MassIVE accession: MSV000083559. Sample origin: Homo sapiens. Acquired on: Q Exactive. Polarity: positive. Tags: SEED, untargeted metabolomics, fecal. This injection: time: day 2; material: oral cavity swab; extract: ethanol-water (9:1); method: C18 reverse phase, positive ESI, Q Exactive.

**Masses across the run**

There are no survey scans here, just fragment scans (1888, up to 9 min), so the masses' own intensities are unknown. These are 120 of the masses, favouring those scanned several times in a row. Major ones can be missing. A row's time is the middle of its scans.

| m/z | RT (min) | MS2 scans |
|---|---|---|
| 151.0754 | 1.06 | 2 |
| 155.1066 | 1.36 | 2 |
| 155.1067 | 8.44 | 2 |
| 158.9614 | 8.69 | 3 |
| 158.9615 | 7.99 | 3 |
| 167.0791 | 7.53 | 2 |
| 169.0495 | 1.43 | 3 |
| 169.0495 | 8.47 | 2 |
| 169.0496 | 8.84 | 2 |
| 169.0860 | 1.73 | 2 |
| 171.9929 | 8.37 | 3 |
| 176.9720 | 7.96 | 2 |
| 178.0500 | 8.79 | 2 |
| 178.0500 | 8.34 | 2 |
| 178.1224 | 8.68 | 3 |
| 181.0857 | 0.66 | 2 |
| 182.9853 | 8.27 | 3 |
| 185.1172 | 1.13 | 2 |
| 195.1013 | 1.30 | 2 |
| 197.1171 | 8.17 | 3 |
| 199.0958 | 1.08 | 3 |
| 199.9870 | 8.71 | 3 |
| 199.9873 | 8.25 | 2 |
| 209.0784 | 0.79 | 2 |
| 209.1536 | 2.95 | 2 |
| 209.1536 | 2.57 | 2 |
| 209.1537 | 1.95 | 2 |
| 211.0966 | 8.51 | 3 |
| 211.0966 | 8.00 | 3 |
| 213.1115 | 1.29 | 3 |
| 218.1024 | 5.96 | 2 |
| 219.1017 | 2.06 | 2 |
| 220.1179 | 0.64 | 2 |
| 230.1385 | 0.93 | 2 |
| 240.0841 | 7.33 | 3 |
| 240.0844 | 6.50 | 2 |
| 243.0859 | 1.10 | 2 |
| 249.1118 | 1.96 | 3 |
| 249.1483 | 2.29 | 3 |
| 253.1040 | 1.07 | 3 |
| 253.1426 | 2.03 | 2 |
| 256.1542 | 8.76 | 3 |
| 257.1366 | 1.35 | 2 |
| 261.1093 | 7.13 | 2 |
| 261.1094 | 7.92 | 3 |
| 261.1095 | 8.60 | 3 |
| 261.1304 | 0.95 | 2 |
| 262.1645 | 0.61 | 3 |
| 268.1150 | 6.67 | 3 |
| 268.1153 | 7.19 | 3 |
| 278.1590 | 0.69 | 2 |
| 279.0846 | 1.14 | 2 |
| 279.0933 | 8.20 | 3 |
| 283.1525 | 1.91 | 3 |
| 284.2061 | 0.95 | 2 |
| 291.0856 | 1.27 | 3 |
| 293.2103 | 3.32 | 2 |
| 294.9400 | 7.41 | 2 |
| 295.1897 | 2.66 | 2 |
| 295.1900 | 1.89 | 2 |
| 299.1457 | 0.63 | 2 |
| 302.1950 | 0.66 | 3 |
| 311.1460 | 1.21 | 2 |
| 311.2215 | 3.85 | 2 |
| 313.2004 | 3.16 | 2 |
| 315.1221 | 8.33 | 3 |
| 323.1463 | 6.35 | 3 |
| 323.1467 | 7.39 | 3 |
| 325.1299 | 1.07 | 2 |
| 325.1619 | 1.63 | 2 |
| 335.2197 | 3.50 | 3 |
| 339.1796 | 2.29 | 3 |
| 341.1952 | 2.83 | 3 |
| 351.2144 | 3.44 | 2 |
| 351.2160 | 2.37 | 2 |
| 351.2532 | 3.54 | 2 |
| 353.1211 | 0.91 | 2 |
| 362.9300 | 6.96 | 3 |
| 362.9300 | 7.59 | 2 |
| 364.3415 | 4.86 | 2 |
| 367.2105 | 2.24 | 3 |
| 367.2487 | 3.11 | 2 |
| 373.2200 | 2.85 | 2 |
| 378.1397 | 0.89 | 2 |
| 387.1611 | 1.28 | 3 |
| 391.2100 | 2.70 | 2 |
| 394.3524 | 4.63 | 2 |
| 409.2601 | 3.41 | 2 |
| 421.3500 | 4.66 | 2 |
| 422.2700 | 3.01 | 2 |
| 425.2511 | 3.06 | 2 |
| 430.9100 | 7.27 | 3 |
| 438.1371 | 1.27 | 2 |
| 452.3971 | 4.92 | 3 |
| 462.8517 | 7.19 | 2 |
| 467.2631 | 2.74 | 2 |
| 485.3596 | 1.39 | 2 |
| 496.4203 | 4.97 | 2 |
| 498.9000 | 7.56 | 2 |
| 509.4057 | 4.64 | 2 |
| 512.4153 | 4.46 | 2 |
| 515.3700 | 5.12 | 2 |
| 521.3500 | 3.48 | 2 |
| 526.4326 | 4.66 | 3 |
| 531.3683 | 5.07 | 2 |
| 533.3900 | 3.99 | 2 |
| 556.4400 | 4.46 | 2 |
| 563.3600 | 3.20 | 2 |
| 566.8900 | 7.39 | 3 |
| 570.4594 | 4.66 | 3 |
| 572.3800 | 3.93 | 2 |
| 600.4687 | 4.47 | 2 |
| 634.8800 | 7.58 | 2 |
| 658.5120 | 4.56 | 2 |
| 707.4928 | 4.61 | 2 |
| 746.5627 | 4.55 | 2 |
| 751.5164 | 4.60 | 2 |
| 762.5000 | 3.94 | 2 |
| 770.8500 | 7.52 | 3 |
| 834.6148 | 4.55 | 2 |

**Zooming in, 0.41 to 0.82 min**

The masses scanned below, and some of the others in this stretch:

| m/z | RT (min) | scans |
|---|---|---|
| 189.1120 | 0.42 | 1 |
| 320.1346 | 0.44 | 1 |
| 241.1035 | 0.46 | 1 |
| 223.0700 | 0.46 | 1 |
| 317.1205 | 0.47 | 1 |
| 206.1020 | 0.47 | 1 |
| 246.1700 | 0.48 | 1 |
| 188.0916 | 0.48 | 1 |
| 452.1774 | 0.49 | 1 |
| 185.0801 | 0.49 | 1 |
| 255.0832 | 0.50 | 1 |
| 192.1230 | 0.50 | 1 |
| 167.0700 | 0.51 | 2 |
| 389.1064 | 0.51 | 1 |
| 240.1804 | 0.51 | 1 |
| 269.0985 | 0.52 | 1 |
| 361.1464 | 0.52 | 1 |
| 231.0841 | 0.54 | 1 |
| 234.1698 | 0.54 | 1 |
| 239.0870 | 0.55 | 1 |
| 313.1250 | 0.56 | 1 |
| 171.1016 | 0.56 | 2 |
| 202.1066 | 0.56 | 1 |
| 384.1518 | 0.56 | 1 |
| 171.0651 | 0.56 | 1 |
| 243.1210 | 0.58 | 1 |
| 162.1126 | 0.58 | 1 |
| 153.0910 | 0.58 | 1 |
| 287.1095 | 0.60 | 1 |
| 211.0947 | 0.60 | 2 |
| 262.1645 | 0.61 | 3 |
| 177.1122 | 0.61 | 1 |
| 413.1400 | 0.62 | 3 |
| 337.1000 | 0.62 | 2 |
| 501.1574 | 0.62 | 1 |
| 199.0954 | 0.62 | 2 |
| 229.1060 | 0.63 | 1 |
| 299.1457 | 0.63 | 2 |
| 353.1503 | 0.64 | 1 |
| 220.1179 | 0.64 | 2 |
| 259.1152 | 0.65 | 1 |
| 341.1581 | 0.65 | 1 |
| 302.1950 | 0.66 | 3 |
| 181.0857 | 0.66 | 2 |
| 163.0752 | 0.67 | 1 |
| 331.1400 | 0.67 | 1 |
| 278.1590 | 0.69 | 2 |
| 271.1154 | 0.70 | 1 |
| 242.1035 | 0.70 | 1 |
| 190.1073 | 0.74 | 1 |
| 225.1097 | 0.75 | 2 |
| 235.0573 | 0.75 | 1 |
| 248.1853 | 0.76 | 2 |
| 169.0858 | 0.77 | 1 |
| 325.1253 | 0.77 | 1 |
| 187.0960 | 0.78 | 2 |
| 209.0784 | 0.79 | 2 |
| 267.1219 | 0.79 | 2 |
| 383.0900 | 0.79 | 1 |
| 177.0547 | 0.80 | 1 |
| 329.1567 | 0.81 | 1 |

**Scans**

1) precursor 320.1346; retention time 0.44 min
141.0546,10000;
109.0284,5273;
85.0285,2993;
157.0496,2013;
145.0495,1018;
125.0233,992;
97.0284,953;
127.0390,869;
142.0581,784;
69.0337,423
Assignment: C13H22NO8+; most likely C13H18O8 as [M+NH4]+. No structure assigned. (p = 1.00). Class: Organooxygen compounds.
Chance of each structure for C13H18O8 [M+NH4]+:
  Methoxybenzenediol + O-Hex, COc1cc(O)ccc1OC1OC(CO)C(O)C(O)C1O, p=26%
  COc1cc(O)cc(OC2OC(CO)C(O)C(O)C2O)c1, p=13%
  Tachioside, COc1cc(OC2OC(CO)C(O)C(O)C2O)ccc1O, p=12%
  COc1ccc(O)c(OC2OC(CO)C(O)C(O)C2O)c1, p=7%
  COc1c(O)cccc1OC1OC(CO)C(O)C(O)C1O, p=6%
  other, p=36%

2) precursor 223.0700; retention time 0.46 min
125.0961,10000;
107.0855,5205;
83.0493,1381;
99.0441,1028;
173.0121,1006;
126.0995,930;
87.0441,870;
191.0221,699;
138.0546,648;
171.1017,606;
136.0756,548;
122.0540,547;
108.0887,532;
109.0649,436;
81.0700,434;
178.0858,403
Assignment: By mass alone: 87.0441 C4H7O2+. No confident formula. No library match.

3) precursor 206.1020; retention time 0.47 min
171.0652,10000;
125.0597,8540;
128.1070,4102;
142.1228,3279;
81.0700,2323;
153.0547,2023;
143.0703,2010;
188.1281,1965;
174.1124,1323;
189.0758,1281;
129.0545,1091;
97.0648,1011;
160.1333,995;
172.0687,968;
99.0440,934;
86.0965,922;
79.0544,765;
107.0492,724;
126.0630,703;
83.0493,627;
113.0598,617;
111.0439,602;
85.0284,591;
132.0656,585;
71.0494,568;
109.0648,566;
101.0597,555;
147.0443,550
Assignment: The ion is C8H16NO5+. (p = 1.00)

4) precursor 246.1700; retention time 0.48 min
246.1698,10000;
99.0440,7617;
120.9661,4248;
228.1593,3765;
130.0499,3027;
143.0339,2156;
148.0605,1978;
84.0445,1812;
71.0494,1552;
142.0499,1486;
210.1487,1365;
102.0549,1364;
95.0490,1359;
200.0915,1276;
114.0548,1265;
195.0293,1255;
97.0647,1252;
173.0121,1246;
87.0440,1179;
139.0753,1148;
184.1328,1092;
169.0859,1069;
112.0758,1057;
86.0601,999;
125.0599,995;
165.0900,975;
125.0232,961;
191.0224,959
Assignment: The ion is C12H24NO4+. (p = 0.98)

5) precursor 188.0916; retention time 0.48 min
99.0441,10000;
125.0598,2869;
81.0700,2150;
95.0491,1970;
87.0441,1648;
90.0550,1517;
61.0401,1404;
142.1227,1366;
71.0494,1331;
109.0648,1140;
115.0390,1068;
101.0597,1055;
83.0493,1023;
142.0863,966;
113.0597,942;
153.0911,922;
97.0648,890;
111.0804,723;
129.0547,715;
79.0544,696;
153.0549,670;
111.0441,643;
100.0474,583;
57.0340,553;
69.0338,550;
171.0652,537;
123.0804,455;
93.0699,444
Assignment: Tentatively 2-(4-oxopentanoylamino)propanoic acid, CC(=O)CCC(=O)NC(C)C(=O)O (C8H13NO4, [M+H]+). (p = 0.58).
Chance of each structure for C8H13NO4 [M+H]+:
  2-(4-oxopentanoylamino)propanoic acid, CC(=O)CCC(=O)NC(C)C(=O)O, p=58%
  other, p=42%

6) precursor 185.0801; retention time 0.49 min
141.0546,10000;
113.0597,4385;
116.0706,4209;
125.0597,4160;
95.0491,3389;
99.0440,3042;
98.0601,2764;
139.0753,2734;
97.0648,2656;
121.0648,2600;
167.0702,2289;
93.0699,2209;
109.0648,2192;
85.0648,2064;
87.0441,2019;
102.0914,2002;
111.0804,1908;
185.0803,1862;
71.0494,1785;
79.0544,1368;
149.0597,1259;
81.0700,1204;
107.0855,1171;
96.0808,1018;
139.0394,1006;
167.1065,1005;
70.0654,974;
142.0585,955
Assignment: The ion is C9H13O4+. Possibly formed in the source. (p = 0.99)

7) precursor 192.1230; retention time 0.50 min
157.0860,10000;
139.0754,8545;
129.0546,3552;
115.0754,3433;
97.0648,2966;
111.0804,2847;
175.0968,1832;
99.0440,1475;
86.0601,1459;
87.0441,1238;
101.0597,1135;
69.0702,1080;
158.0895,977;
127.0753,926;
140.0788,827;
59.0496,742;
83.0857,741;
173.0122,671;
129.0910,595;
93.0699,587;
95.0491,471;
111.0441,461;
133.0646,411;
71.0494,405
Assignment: The ion is C8H18NO4+. (p = 1.00)

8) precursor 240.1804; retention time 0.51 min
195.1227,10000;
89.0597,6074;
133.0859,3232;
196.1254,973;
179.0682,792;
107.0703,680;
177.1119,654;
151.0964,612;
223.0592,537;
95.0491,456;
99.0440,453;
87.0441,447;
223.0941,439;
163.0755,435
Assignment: Mass differences fit C2H7N to 195.1227. Fragment formulas: 195.1227 C8H19O5+, 177.1119 C8H17O4+, 107.0703 C4H11O3+, 89.0597 C4H9O2+. Likely 3,6,9,12-Tetraoxatetradecan-1-ol, CCOCCOCCOCCOCCO (C10H22O5, [M+NH4]+). (p = 0.70).
Chance of each structure for C10H22O5 [M+NH4]+:
  3,6,9,12-Tetraoxatetradecan-1-ol, CCOCCOCCOCCOCCO, p=70%
  other, p=30%

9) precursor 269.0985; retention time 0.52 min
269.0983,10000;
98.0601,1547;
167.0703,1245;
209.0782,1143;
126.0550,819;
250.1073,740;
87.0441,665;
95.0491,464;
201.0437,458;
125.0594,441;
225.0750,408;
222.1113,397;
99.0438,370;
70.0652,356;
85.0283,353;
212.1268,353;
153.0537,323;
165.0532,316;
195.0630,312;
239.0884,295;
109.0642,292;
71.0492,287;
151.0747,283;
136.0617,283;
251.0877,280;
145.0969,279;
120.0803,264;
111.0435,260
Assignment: Mass differences fit H2O to 251.0877, CH2O to 239.0884, C2H4O2 to 209.0782. By mass alone: 120.0803 C8H10N+, 87.0441 C4H7O2+, 85.0283 C4H5O2+. Possible markers: 120.0803 (phenylalanine immonium). No confident formula. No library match.

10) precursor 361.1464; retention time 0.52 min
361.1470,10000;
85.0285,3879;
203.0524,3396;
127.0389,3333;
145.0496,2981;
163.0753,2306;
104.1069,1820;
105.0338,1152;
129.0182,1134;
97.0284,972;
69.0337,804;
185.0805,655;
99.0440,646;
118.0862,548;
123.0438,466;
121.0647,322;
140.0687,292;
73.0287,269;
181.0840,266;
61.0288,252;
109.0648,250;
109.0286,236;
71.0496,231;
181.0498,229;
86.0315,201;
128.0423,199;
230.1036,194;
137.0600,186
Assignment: C14H26NaO9+; most likely C14H26O9 as [M+Na]+. No structure assigned. (p = 0.78)

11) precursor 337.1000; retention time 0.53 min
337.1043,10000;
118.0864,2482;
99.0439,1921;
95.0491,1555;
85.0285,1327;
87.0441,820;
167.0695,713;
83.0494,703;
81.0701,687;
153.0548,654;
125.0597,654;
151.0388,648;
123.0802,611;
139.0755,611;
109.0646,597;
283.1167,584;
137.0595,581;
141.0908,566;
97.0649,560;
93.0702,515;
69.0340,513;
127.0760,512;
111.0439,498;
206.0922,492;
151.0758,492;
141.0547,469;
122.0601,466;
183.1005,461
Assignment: By mass alone: 118.0864 C5H12NO2+, 87.0441 C4H7O2+, 85.0285 C4H5O2+, 83.0494 C5H7O+, 81.0701 C6H9+. No confident formula. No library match.

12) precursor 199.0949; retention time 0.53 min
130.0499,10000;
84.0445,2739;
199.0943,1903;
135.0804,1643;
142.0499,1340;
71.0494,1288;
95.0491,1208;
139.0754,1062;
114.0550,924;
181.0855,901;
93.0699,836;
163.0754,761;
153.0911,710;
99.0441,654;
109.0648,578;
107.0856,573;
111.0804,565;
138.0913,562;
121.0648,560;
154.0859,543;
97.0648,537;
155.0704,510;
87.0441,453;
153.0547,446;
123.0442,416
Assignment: The ion is C10H15O4+. A better scan would help confirm this. Much of the strong signal is not assigned to this ion.

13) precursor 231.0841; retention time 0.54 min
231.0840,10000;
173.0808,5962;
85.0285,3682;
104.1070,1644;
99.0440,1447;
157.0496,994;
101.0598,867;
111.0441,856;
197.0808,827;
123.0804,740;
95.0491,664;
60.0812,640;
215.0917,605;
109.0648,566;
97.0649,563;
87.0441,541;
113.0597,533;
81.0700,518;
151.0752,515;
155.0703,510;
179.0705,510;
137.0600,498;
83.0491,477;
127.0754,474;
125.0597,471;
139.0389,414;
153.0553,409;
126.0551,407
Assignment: C8H16NaO6+; most likely C8H16O6 as [M+Na]+. No structure assigned. A better scan would help confirm this. (p = 0.75)

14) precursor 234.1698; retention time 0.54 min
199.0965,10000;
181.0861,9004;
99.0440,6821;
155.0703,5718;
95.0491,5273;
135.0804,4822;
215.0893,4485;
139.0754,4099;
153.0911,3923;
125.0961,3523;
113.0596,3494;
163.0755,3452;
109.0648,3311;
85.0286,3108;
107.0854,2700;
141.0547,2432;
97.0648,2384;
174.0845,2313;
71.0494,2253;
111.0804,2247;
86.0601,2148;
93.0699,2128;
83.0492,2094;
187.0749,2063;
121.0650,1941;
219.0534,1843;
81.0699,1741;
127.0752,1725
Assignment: Best ion formula, uncertain: C11H24NO4+. A better scan would help confirm this. (p = 0.77)

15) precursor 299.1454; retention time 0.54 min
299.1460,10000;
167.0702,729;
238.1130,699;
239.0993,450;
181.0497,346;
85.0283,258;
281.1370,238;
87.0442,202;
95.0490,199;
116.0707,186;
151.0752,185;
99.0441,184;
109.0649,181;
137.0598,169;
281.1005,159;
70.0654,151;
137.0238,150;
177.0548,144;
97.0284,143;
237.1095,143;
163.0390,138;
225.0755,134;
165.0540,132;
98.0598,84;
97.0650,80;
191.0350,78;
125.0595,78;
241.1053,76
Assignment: By mass alone: 116.0707 C5H10NO2+, 87.0442 C4H7O2+, 85.0283 C4H5O2+, 70.0654 C4H8N+. Possible markers: 70.0654 (proline immonium). No confident formula. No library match.

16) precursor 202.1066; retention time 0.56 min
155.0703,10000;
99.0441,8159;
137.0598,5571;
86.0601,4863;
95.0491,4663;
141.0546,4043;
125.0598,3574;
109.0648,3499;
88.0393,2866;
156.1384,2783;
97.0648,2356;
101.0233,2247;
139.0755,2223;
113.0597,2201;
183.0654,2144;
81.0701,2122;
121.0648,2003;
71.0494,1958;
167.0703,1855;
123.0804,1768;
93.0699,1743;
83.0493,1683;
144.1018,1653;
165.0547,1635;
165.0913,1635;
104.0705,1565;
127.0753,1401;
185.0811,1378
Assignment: Mass differences fit NH3 to 185.0811, H2O + NH3 to 167.0703, C2H5NO2 to 127.0753. Likely 4-(4-oxopentanoylamino)butanoic acid, CC(=O)CCC(=O)NCCCC(=O)O (C9H15NO4, [M+H]+). (p = 0.72).
Chance of each structure for C9H15NO4 [M+H]+:
  4-(4-oxopentanoylamino)butanoic acid, CC(=O)CCC(=O)NCCCC(=O)O, p=72%
  other, p=28%

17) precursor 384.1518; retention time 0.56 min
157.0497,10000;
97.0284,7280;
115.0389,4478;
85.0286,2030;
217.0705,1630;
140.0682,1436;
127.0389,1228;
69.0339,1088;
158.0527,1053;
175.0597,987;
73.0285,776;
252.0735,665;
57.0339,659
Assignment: C14H26NO11+; most likely C14H22O11 as [M+NH4]+. No structure assigned. (p = 0.98) Class: Organooxygen compounds.

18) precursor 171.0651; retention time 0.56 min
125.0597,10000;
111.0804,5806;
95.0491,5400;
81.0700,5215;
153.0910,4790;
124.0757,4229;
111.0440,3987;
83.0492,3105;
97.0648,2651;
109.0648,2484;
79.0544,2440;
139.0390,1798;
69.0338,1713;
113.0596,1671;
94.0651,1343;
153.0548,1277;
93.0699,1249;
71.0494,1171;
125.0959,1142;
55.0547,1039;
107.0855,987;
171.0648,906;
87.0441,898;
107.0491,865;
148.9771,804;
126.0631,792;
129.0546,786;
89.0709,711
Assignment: Appears at about the same time as scan 5, and together they fit one molecule, C8H13NO4, as [M+H]+ there and [M+H-NH3]+ here. That would make the ion C8H11O4+.

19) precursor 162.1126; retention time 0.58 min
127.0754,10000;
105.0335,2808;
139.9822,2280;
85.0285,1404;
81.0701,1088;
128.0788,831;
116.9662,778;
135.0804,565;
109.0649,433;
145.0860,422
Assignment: C7H16NO3+; most likely C7H12O3 as [M+NH4]+. No structure assigned. (p = 0.94)

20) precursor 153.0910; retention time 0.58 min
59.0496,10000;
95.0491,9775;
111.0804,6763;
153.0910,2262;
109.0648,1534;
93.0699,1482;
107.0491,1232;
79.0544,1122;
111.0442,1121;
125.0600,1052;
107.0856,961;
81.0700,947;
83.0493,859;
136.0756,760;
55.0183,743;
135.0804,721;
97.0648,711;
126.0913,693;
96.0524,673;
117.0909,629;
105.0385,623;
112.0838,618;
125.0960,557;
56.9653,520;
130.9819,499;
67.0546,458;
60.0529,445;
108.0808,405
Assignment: The ion is C9H13O2+. (p = 1.00)

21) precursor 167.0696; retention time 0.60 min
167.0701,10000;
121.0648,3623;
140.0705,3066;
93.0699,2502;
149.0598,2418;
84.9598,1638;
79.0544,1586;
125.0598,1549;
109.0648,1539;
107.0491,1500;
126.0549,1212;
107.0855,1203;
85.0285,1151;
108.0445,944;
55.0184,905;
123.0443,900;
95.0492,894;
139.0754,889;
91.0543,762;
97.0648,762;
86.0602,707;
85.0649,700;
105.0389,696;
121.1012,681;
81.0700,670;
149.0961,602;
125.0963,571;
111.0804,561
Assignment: Assigned product ions: 121.0648 C8H9O+, 93.0699 C7H9+. The ion is C9H11O3+. Possibly formed in the source. (p = 0.92)

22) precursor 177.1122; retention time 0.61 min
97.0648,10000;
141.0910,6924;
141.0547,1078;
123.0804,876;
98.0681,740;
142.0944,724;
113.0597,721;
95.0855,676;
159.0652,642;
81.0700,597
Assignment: Peaks explained: 141.0910 C8H13O2+, 113.0597 C6H9O2+, 97.0648 C6H9O+, 95.0855 C7H11+. C8H17O4+; most likely C8H16O4 as [M+H]+. No structure assigned. (p = 0.96).
Chance of each structure for C8H16O4 [M+H]+:
  CC(O)C1(O)CCC(O)OC1C (in silico), p=8%
  2,3-Dihydropyrenophorolic acid, CC(O)CCC(O)CCC(=O)O, p=4%
  other, p=88%

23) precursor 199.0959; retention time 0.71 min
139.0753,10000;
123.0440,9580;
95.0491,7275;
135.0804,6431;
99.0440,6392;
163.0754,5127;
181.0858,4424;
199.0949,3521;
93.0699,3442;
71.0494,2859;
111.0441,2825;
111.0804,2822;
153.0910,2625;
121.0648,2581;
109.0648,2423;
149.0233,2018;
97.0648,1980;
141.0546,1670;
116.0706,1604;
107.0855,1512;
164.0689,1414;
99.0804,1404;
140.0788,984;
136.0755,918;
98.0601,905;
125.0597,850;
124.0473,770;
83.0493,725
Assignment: Comes out with scan 22, and the two masses fit one molecule, C8H16O4, as [M+H]+ there and [M+Na]+ here. Going by this scan only: The ion is C10H15O4+. (p = 1.00)

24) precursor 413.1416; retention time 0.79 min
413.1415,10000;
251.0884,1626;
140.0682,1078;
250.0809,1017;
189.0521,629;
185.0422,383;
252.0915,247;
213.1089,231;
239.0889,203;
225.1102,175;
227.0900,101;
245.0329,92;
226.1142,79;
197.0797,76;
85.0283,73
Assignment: C17H26NaO10+; most likely C17H26O10 as [M+Na]+. No structure assigned. (p = 0.97).
Chance of each structure for C17H26O10 [M+Na]+:
  COc1cc(CC(O)CO)cc(OC)c1OC1OC(CO)C(O)C(O)C1O, p=48%
  other, p=52%

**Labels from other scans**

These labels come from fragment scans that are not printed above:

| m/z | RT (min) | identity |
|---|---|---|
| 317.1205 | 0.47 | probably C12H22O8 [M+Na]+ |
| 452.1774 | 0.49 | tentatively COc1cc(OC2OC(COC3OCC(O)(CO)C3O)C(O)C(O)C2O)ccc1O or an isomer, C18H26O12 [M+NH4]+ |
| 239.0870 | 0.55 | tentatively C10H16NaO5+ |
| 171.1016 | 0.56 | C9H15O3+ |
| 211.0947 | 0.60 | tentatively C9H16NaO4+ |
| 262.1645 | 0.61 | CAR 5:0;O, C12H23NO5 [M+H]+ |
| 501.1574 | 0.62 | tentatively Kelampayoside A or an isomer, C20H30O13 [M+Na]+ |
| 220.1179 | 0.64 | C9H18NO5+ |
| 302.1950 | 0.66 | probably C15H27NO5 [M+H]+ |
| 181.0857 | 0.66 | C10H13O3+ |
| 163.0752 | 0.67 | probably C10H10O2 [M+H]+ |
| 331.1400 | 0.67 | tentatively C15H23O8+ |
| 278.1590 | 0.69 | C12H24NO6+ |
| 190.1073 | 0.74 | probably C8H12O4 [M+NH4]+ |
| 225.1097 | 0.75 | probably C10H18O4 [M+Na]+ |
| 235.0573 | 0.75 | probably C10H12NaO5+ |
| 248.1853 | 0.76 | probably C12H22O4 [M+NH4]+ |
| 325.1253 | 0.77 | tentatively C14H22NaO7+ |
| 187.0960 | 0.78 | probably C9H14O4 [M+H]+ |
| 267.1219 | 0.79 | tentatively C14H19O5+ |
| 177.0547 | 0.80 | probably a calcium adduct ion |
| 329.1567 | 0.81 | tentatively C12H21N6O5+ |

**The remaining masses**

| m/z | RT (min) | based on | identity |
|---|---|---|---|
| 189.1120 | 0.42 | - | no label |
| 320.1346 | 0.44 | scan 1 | probably C13H18O8 [M+NH4]+ |
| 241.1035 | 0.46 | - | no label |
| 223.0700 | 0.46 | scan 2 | no label |
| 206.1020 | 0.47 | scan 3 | C8H16NO5+ |
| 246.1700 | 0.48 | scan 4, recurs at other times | C12H24NO4+ (perhaps background, or a peak's tail) |
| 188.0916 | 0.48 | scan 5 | tentatively 2-(4-oxopentanoylamino)propanoic acid, C8H13NO4 [M+H]+ |
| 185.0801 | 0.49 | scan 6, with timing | probably [M+H-NH3]+ of the molecule that gives 202.1066 (likely 4-(4-oxopentanoylamino)butanoic acid) |
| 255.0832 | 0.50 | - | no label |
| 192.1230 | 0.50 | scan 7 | C8H18NO4+ |
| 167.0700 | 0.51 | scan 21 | C9H11O3+ |
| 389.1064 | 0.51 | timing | probably [M+Na]+ of the molecule that gives 384.1518 (C14H22O11) |
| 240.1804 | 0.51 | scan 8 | likely 3,6,9,12-Tetraoxatetradecan-1-ol, C10H22O5 [M+NH4]+, usually a lab contaminant |
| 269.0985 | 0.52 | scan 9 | no label |
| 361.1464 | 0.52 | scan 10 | probably C14H26O9 [M+Na]+ |
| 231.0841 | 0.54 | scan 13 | probably C8H16O6 [M+Na]+ |
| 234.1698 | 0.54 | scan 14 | tentatively C11H24NO4+ |
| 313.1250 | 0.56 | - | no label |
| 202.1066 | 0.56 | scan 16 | likely 4-(4-oxopentanoylamino)butanoic acid, C9H15NO4 [M+H]+ |
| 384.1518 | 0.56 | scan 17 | probably C14H22O11 [M+NH4]+ |
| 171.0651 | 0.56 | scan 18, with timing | probably [M+H-NH3]+ of the molecule that gives 188.0916 (tentatively 2-(4-oxopentanoylamino)propanoic acid) |
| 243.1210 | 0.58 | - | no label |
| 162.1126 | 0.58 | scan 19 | probably C7H12O3 [M+NH4]+ |
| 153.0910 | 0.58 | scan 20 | C9H13O2+ |
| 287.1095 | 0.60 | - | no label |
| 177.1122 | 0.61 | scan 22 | probably C8H16O4 [M+H]+ |
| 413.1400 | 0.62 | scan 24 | probably C17H26O10 [M+Na]+ |
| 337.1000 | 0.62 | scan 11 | no label |
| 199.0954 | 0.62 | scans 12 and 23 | probably C10H15O4+ (the spectrum may be mixed) |
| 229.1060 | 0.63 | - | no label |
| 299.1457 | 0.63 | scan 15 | no label |
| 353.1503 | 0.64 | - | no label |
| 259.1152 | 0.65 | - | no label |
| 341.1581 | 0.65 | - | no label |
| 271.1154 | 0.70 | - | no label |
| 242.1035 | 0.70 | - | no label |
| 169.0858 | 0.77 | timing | probably [M+H-H2O]+ of the molecule that gives 187.0960 (C9H14O4) |
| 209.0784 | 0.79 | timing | probably [M+Na]+ of the molecule that gives 187.0960 (C9H14O4) |
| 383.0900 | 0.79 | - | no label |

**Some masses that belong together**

- At 0.48 min, 2 masses probably come from one molecule, tentatively 2-(4-oxopentanoylamino)propanoic acid (C8H13NO4): 188.0916 [M+H]+ and 171.0651 [M+H-NH3]+.
- At 0.56 min, 2 masses probably come from one molecule, likely 4-(4-oxopentanoylamino)butanoic acid (C9H15NO4): 202.1066 [M+H]+ and 185.0801 [M+H-NH3]+.
- At 0.56 min, 2 masses probably come from one molecule, C14H22O11: 384.1518 [M+NH4]+ and 389.1064 [M+Na]+.
- At 0.78 min, 3 masses probably come from one molecule, C9H14O4: 187.0960 [M+H]+, 209.0784 [M+Na]+ and 169.0858 [M+H-H2O]+.